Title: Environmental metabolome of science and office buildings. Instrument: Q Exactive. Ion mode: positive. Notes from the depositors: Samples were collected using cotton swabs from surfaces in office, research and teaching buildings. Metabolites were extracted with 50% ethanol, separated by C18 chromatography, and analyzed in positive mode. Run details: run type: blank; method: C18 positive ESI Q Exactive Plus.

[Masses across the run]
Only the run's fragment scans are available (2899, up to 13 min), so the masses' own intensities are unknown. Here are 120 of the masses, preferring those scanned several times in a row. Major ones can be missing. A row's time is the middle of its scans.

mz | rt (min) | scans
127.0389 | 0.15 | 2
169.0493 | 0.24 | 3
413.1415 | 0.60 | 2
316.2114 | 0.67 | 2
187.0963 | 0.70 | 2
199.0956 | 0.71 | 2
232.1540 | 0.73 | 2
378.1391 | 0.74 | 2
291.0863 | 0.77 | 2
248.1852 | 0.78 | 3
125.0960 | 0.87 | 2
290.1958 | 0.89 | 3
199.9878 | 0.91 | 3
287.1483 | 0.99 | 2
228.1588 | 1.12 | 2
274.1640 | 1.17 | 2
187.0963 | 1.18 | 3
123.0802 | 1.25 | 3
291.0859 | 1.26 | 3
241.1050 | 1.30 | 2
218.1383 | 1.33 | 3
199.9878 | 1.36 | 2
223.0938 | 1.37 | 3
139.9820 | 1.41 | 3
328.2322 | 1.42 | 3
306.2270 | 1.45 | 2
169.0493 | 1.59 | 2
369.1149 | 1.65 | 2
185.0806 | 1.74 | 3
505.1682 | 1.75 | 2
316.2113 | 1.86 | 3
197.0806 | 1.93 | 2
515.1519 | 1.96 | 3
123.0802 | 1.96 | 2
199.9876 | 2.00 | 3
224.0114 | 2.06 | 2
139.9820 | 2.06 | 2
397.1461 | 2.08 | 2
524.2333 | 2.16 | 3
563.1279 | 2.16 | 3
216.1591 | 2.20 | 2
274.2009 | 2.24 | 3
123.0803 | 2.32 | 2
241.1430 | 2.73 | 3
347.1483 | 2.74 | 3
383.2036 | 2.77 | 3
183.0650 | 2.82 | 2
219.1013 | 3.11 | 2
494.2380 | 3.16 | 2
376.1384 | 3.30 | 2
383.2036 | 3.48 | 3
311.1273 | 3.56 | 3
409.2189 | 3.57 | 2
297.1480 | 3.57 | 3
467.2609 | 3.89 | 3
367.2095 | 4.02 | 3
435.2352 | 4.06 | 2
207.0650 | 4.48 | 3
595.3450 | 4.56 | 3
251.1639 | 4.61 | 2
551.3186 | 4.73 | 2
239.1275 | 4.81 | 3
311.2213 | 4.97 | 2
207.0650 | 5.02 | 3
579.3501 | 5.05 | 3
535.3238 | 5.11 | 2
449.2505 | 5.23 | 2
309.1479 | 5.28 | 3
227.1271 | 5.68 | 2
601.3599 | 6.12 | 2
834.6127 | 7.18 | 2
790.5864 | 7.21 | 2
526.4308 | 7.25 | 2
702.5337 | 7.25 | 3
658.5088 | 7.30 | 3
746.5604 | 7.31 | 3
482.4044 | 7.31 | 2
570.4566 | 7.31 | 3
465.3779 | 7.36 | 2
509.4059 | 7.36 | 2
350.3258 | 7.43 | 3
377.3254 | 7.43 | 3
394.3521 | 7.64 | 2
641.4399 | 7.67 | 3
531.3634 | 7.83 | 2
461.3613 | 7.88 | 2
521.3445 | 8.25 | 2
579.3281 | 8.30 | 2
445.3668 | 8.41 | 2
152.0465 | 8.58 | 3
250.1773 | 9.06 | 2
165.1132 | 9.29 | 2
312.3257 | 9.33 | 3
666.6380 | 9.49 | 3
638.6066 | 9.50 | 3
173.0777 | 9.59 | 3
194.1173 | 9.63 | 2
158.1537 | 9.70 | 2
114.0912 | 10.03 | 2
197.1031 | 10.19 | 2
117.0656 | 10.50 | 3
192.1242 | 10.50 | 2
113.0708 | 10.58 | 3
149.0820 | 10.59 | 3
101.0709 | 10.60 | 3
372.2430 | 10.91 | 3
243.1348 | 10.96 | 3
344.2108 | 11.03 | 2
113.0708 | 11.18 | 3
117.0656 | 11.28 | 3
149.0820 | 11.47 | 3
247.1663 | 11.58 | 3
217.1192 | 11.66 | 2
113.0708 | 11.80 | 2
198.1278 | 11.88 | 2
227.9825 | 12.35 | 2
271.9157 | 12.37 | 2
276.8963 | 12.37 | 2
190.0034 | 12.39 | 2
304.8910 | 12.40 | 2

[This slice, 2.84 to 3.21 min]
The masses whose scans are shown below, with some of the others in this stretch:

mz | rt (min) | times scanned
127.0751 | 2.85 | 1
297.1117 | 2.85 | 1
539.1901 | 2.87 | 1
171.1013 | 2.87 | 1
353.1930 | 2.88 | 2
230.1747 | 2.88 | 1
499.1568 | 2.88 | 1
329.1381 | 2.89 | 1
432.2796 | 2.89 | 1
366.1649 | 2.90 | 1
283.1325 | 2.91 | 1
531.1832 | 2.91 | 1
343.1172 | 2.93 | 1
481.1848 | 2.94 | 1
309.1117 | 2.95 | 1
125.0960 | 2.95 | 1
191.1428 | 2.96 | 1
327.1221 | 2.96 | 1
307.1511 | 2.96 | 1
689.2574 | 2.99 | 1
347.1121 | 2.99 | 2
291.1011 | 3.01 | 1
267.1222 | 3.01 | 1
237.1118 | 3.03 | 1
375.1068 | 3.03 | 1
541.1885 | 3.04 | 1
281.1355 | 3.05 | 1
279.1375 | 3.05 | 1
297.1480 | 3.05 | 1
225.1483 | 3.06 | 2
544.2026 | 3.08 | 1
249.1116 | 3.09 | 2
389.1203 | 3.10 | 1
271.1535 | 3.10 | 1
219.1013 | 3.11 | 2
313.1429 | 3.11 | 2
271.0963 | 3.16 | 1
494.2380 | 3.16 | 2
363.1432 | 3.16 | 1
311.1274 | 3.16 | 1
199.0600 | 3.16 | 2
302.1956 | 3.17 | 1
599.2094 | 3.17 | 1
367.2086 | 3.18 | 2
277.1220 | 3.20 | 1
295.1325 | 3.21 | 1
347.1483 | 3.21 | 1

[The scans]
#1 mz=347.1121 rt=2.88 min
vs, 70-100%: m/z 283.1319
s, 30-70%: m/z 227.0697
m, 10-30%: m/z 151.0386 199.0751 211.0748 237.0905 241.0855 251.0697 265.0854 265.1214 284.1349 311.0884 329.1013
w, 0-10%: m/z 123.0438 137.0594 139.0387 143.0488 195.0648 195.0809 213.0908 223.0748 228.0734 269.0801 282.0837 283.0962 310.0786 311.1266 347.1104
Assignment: Likely formula C18H18O7 ([M+H]+, ion C18H19O7+).
Peak assignments: 347.1104 C18H19O7+ (precursor) | 329.1013 C18H17O6+ | 283.0962 C17H15O4+ | 269.0801 C16H13O4+ | 265.0854 C17H13O3+ | 251.0697 C16H11O3+ | 241.0855 C15H13O3+ | 237.0905 C16H13O2+ | 227.0697 C14H11O3+ | 223.0748 C15H11O2+ | 213.0908 C14H13O2+ | 211.0748 C14H11O2+ | 199.0751 C13H11O2+ | 195.0648 C10H11O4+ | 151.0386 C8H7O3+ | 139.0387 C7H7O3+ | 137.0594 C8H9O2+ | 123.0438 C7H7O2+

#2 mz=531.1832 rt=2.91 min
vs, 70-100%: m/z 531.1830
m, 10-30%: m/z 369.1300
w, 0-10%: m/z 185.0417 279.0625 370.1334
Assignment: Likely formula C25H32O11 ([M+Na]+, ion C25H32NaO11+).
Peak assignments: 531.1830 C25H32NaO11+ (precursor) | 369.1300 C19H22NaO6+ | 279.0625 C15H12NaO4+

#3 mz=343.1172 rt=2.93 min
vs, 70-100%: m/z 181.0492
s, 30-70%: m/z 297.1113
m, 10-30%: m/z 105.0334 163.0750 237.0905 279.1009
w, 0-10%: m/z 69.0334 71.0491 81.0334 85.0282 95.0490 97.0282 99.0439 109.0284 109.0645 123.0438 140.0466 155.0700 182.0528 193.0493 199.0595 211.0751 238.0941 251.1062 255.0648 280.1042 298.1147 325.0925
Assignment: Ion formula C19H19O6+; adduct and structure open.
Peak assignments: 297.1113 C18H17O4+ | 279.1009 C18H15O3+ | 251.1062 C17H15O2+ | 237.0905 C16H13O2+ | 211.0751 C14H11O2+ | 193.0493 C10H9O4+ | 181.0492 C9H9O4+ | 163.0750 C10H11O2+ | 155.0700 C8H11O3+ | 123.0438 C7H7O2+ | 109.0284 C6H5O2+ | 105.0334 C7H5O+ | 99.0439 C5H7O2+ | 85.0282 C4H5O2+ | 81.0334 C5H5O+ | 71.0491 C4H7O+

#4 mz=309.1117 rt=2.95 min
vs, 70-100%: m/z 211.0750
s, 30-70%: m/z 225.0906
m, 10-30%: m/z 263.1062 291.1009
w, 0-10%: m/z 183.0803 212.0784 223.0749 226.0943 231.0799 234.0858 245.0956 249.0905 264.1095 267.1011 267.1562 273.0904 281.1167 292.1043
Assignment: Ion formula C19H17O4+; adduct and structure open.
Peak assignments: 291.1009 C19H15O3+ | 273.0904 C19H13O2+ | 263.1062 C18H15O2+ | 249.0905 C17H13O2+ | 245.0956 C18H13O+ | 225.0906 C15H13O2+ | 223.0749 C15H11O2+ | 211.0750 C14H11O2+

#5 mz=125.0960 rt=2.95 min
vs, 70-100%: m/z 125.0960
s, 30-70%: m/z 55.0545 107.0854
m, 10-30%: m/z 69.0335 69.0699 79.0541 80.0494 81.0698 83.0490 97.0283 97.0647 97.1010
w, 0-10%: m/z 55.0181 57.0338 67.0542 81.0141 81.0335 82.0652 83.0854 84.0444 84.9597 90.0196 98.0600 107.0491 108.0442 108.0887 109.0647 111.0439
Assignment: Ion formula C8H13O+; adduct and structure open. Possibly formed in the source.
Peak assignments: 125.0960 C8H13O+ (precursor) | 109.0647 C7H9O+ | 107.0854 C8H11+ | 97.1010 C7H13+ | 97.0647 C6H9O+ | 83.0854 C6H11+ | 83.0490 C5H7O+ | 81.0698 C6H9+ | 81.0335 C5H5O+ | 79.0541 C6H7+ | 69.0699 C5H9+ | 69.0335 C4H5O+ | 67.0542 C5H7+ | 57.0338 C3H5O+ | 55.0545 C4H7+ | 55.0181 C3H3O+

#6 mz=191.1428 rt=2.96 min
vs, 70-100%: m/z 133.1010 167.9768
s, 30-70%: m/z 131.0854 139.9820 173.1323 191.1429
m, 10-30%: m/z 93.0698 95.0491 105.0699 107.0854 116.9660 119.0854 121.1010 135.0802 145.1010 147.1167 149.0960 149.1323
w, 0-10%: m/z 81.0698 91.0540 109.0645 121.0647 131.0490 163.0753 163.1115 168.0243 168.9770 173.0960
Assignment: Ion formula C13H19O+; adduct and structure open.
Peak assignments: 191.1429 C13H19O+ (precursor) | 173.1323 C13H17+ | 163.1115 C11H15O+ | 149.1323 C11H17+ | 149.0960 C10H13O+ | 147.1167 C11H15+ | 145.1010 C11H13+ | 135.0802 C9H11O+ | 133.1010 C10H13+ | 131.0854 C10H11+ | 121.1010 C9H13+ | 121.0647 C8H9O+ | 119.0854 C9H11+ | 109.0645 C7H9O+ | 107.0854 C8H11+ | 105.0699 C8H9+ | 95.0491 C6H7O+ | 93.0698 C7H9+ | 91.0540 C7H7+ | 81.0698 C6H9+

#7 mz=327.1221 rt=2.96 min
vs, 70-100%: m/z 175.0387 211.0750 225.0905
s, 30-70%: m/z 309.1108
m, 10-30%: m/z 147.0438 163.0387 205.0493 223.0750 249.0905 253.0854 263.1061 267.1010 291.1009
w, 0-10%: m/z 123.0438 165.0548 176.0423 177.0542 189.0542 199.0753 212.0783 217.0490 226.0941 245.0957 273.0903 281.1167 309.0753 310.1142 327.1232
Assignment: Ion formula C19H19O5+; adduct and structure open.
Peak assignments: 327.1232 C19H19O5+ (precursor) | 309.1108 C19H17O4+ | 291.1009 C19H15O3+ | 281.1167 C18H17O3+ | 273.0903 C19H13O2+ | 267.1010 C17H15O3+ | 263.1061 C18H15O2+ | 253.0854 C16H13O3+ | 249.0905 C17H13O2+ | 245.0957 C18H13O+ | 225.0905 C15H13O2+ | 223.0750 C15H11O2+ | 217.0490 C12H9O4+ | 211.0750 C14H11O2+ | 205.0493 C11H9O4+ | 189.0542 C11H9O3+ | 177.0542 C10H9O3+ | 175.0387 C10H7O3+ | 165.0548 C9H9O3+ | 163.0387 C9H7O3+ | 147.0438 C9H7O2+ | 123.0438 C7H7O2+

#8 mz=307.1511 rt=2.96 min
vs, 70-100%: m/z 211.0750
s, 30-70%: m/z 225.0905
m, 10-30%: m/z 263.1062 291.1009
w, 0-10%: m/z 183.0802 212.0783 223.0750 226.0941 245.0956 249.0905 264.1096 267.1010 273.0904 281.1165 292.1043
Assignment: Ion formula C15H24NaO5+; adduct and structure open. A better scan would help confirm this.

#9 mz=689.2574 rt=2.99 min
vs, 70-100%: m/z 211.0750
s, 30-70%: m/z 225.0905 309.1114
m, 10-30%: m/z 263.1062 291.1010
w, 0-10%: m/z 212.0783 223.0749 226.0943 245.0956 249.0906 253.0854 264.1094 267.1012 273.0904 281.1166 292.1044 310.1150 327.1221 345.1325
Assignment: Ion formula C38H41O12+; adduct and structure open.
Peak assignments: 327.1221 C19H19O5+ | 309.1114 C19H17O4+ | 291.1010 C19H15O3+ | 273.0904 C19H13O2+ | 267.1012 C17H15O3+ | 263.1062 C18H15O2+ | 253.0854 C16H13O3+ | 249.0906 C17H13O2+ | 225.0905 C15H13O2+ | 223.0749 C15H11O2+ | 211.0750 C14H11O2+
Structure candidates for C19H20O6 [2M+H]+, most likely first: 0.27 carpinontriol B, O=C1CCc2ccc(O)c(c2)-c2cc(ccc2O)CC(O)C(O)C1O | 0.15 Carpinontriol A, O=C1CC(O)C(O)Cc2ccc(O)c(c2)-c2cc(ccc2O)CC1O | 0.04 O=C1CC(O)Cc2ccc(O)c(c2)-c2cc(ccc2O)CC(O)C1O | 0.54 other

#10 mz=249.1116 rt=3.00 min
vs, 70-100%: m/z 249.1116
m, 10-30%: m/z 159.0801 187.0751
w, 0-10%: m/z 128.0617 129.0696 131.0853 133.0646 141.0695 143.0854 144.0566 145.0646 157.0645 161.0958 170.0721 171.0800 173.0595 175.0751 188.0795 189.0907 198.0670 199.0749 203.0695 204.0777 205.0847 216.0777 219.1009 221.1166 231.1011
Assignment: Ion formula C14H17O4+; adduct and structure open.
Peak assignments: 249.1116 C14H17O4+ (precursor) | 231.1011 C14H15O3+ | 221.1166 C13H17O3+ | 219.1009 C13H15O3+ | 216.0777 C13H12O3+• | 205.0847 C12H13O3+ | 204.0777 C12H12O3+• | 203.0695 C12H11O3+ | 199.0749 C13H11O2+ | 189.0907 C12H13O2+ | 187.0751 C12H11O2+ | 175.0751 C11H11O2+ | 173.0595 C11H9O2+ | 171.0800 C12H11O+ | 161.0958 C11H13O+ | 159.0801 C11H11O+ | 157.0645 C11H9O+ | 145.0646 C10H9O+ | 143.0854 C11H11+ | 141.0695 C11H9+ | 133.0646 C9H9O+ | 131.0853 C10H11+ | 129.0696 C10H9+

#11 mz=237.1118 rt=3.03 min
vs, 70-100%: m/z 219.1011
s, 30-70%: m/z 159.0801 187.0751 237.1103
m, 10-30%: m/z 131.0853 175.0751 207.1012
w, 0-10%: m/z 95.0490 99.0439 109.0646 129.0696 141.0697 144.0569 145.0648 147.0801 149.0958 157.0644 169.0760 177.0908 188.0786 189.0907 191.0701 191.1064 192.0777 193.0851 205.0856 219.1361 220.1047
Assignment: Likely formula C13H16O4 ([M+H]+, ion C13H17O4+).
Peak assignments: 237.1103 C13H17O4+ (precursor) | 219.1011 C13H15O3+ | 207.1012 C12H15O3+ | 205.0856 C12H13O3+ | 189.0907 C12H13O2+ | 187.0751 C12H11O2+ | 177.0908 C11H13O2+ | 175.0751 C11H11O2+ | 159.0801 C11H11O+ | 145.0648 C10H9O+ | 131.0853 C10H11+ | 129.0696 C10H9+ | 109.0646 C7H9O+ | 99.0439 C5H7O2+

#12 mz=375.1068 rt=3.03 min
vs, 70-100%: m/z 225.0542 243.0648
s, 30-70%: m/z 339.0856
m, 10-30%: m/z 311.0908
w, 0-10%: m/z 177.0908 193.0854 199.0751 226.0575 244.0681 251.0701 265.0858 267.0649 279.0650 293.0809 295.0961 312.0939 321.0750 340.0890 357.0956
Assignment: Ion formula C19H19O8+; adduct and structure open.
Peak assignments: 357.0956 C19H17O7+ | 339.0856 C19H15O6+ | 321.0750 C19H13O5+ | 311.0908 C18H15O5+ | 295.0961 C18H15O4+ | 267.0649 C16H11O4+ | 243.0648 C14H11O4+ | 225.0542 C14H9O3+ | 177.0908 C11H13O2+

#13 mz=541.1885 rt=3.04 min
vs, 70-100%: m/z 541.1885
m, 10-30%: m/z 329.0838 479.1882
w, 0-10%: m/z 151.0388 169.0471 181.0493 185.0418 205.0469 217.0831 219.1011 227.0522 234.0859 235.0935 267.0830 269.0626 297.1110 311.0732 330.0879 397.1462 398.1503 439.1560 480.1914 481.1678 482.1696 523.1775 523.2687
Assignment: Likely formula C23H34O13 ([M+Na]+, ion C23H34NaO13+). Likely class: Saccharolipids.
Peak assignments: 541.1885 C23H34NaO13+ (precursor) | 523.1775 C23H32NaO12+ | 481.1678 C21H30NaO11+ | 479.1882 C22H32NaO10+ | 439.1560 C19H28NaO10+ | 397.1462 C17H26NaO9+ | 329.0838 C12H18NaO9+ | 311.0732 C12H16NaO8+ | 297.1110 C18H17O4+ | 269.0626 C10H14NaO7+ | 267.0830 C11H16NaO6+ | 235.0935 C11H16NaO4+ | 234.0859 C11H15NaO4+• | 227.0522 C8H12NaO6+ | 219.1011 C13H15O3+ | 217.0831 C11H14NaO3+ | 205.0469 C9H10NaO4+ | 185.0418 C6H10NaO5+ | 181.0493 C9H9O4+ | 169.0471 C6H10NaO4+ | 151.0388 C8H7O3+

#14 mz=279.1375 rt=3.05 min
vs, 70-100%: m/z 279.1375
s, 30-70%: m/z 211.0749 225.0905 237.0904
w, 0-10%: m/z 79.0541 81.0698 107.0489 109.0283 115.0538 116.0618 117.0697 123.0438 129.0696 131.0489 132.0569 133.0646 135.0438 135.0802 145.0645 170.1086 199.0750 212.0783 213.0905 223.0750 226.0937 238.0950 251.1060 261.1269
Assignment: Ion formula C19H19O2+; adduct and structure open.
Peak assignments: 279.1375 C19H19O2+ (precursor) | 261.1269 C19H17O+ | 251.1060 C17H15O2+ | 237.0904 C16H13O2+ | 225.0905 C15H13O2+ | 223.0750 C15H11O2+ | 211.0749 C14H11O2+ | 199.0750 C13H11O2+ | 145.0645 C10H9O+ | 135.0802 C9H11O+ | 133.0646 C9H9O+ | 131.0489 C9H7O+ | 129.0696 C10H9+ | 123.0438 C7H7O2+ | 117.0697 C9H9+ | 109.0283 C6H5O2+ | 107.0489 C7H7O+

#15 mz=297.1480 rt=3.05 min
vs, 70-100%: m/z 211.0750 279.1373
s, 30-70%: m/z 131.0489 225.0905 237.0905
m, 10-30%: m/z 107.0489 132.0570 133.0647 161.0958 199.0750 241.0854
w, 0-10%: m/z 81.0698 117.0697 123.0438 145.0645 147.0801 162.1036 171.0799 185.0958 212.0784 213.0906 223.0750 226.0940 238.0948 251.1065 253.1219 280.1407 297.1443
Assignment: Ion formula C19H21O3+; adduct and structure open.
Peak assignments: 279.1373 C19H19O2+ | 253.1219 C17H17O2+ | 241.0854 C15H13O3+ | 237.0905 C16H13O2+ | 225.0905 C15H13O2+ | 223.0750 C15H11O2+ | 213.0906 C14H13O2+ | 211.0750 C14H11O2+ | 199.0750 C13H11O2+ | 161.0958 C11H13O+ | 147.0801 C10H11O+ | 145.0645 C10H9O+ | 133.0647 C9H9O+ | 132.0570 C9H8O+• | 131.0489 C9H7O+ | 123.0438 C7H7O2+ | 117.0697 C9H9+ | 107.0489 C7H7O+

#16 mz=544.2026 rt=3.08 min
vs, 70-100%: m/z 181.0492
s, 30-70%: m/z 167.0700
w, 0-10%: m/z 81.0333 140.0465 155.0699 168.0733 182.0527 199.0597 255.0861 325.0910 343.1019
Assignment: Likely formula C24H30O13 ([M+NH4]+, ion C24H34NO13+). Likely class: Tannins.
Peak assignments: 343.1019 C15H19O9+ | 325.0910 C15H17O8+ | 199.0597 C9H11O5+ | 181.0492 C9H9O4+ | 167.0700 C9H11O3+ | 155.0699 C8H11O3+
Structure candidates for C24H30O13 [M+NH4]+, most likely first: 0.18 COc1cc(C(=O)OCC2OC(Oc3c(OC)cc(CO)cc3OC)C(O)C(O)C2O)cc(OC)c1O (in silico) | 0.03 COc1cc(COC2OC(COC(=O)c3cc(OC)c(O)c(OC)c3)C(O)C(O)C2O)cc(OC)c1O (in silico) | 0.79 other

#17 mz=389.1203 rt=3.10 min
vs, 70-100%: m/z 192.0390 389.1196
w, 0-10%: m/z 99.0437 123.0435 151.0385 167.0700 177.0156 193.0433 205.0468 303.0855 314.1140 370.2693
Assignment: Likely formula C18H22O8 ([M+Na]+, ion C18H22NaO8+).
Peak assignments: 389.1196 C18H22NaO8+ (precursor) | 192.0390 C8H9NaO4+• | 177.0156 C7H6NaO4+
Structure candidates for C18H22O8 [M+Na]+, most likely first: 0.14 COc1cc(C(O)C(CO)Oc2c(OC)cc(O)cc2OC)ccc1O | 0.03 COc1cc(C(O)COc2c(OC)cc(O)cc2OC)cc(OC)c1O (in silico) | 0.83 other

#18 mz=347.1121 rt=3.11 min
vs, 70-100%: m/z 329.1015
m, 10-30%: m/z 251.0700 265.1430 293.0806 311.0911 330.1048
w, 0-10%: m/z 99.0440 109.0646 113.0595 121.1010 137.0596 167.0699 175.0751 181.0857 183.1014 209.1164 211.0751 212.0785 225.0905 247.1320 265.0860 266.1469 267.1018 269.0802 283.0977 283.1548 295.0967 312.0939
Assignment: Likely formula C18H18O7 ([M+H]+, ion C18H19O7+).
Peak assignments: 329.1015 C18H17O6+ | 311.0911 C18H15O5+ | 293.0806 C18H13O4+ | 251.0700 C16H11O3+ | 211.0751 C14H11O2+ | 99.0440 C5H7O2+

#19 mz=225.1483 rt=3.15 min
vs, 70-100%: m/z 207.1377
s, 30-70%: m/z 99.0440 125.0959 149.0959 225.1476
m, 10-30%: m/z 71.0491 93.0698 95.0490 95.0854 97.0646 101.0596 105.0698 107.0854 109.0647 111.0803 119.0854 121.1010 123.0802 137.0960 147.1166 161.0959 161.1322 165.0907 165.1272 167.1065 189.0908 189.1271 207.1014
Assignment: Likely formula C13H20O3 ([M+H]+, ion C13H21O3+).
Peak assignments: 225.1476 C13H21O3+ (precursor) | 207.1377 C13H19O2+ | 189.1271 C13H17O+ | 167.1065 C10H15O2+ | 165.1272 C11H17O+ | 165.0907 C10H13O2+ | 161.1322 C12H17+ | 161.0959 C11H13O+ | 149.0959 C10H13O+ | 147.1166 C11H15+ | 137.0960 C9H13O+ | 125.0959 C8H13O+ | 123.0802 C8H11O+ | 121.1010 C9H13+ | 119.0854 C9H11+ | 111.0803 C7H11O+ | 109.0647 C7H9O+ | 107.0854 C8H11+ | 105.0698 C8H9+ | 101.0596 C5H9O2+ | 99.0440 C5H7O2+ | 97.0646 C6H9O+ | 95.0854 C7H11+ | 95.0490 C6H7O+ | 93.0698 C7H9+ | 71.0491 C4H7O+

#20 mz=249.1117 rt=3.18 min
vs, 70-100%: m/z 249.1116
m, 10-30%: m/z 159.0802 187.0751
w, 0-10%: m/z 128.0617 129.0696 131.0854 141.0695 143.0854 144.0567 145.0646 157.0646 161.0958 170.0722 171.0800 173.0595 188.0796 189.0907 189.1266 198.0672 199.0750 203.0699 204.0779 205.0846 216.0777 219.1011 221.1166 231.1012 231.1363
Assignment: Ion formula C14H17O4+; adduct and structure open.
Peak assignments: 249.1116 C14H17O4+ (precursor) | 231.1012 C14H15O3+ | 221.1166 C13H17O3+ | 219.1011 C13H15O3+ | 216.0777 C13H12O3+• | 204.0779 C12H12O3+• | 203.0699 C12H11O3+ | 199.0750 C13H11O2+ | 189.0907 C12H13O2+ | 187.0751 C12H11O2+ | 173.0595 C11H9O2+ | 171.0800 C12H11O+ | 161.0958 C11H13O+ | 159.0802 C11H11O+ | 157.0646 C11H9O+ | 145.0646 C10H9O+ | 143.0854 C11H11+ | 141.0695 C11H9+ | 131.0854 C10H11+ | 129.0696 C10H9+

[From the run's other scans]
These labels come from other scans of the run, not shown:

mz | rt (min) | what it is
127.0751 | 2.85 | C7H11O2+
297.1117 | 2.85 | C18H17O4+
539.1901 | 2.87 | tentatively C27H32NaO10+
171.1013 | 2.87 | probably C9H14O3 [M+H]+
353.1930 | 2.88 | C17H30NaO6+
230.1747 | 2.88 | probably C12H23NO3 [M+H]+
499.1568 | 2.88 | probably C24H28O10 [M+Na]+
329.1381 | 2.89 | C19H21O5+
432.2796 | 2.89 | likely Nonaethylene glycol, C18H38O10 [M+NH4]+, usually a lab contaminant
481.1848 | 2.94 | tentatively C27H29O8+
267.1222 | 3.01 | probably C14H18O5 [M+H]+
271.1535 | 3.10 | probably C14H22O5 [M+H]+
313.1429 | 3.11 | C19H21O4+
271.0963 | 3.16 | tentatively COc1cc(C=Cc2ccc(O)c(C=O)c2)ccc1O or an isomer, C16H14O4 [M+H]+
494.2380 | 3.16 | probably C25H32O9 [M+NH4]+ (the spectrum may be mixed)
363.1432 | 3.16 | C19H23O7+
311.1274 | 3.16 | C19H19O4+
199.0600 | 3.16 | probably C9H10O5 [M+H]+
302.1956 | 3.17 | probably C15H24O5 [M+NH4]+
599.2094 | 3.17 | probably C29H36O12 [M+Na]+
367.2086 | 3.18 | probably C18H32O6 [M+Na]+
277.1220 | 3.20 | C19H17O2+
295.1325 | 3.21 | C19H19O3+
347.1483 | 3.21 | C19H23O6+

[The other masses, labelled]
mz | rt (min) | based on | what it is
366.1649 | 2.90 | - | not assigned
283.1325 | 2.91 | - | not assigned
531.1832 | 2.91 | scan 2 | probably C25H32O11 [M+Na]+
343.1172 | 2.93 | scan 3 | C19H19O6+
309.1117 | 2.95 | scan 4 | C19H17O4+
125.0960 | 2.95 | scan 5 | C8H13O+
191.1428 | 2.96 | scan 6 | C13H19O+
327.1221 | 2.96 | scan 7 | C19H19O5+
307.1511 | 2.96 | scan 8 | probably C15H24NaO5+
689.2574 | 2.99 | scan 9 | C38H41O12+
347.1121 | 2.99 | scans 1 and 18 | probably C18H18O7 [M+H]+
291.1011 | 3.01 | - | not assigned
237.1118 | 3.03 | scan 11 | probably C13H16O4 [M+H]+
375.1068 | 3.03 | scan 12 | C19H19O8+
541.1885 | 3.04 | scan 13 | probably C23H34O13 [M+Na]+
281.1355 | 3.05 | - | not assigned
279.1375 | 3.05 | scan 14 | C19H19O2+
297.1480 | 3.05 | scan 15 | C19H21O3+
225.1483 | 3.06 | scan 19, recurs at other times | probably C13H20O3 [M+H]+ (perhaps background, or a peak's tail)
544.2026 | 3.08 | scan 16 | probably C24H30O13 [M+NH4]+
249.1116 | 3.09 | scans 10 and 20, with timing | probably [M+H-H2O]+ of the molecule that gives 267.1222 (C14H18O5)
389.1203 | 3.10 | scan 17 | probably C18H22O8 [M+Na]+
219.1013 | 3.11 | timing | probably [M+H-H2O]+ of the molecule that gives 237.1118 (C13H16O4)

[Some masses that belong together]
- At 3.01 min, 2 masses probably come from one molecule, C14H18O5: 267.1222 [M+H]+ and 249.1116 [M+H-H2O]+.
- At 3.03 min, 2 masses probably come from one molecule, C13H16O4: 237.1118 [M+H]+ and 219.1013 [M+H-H2O]+.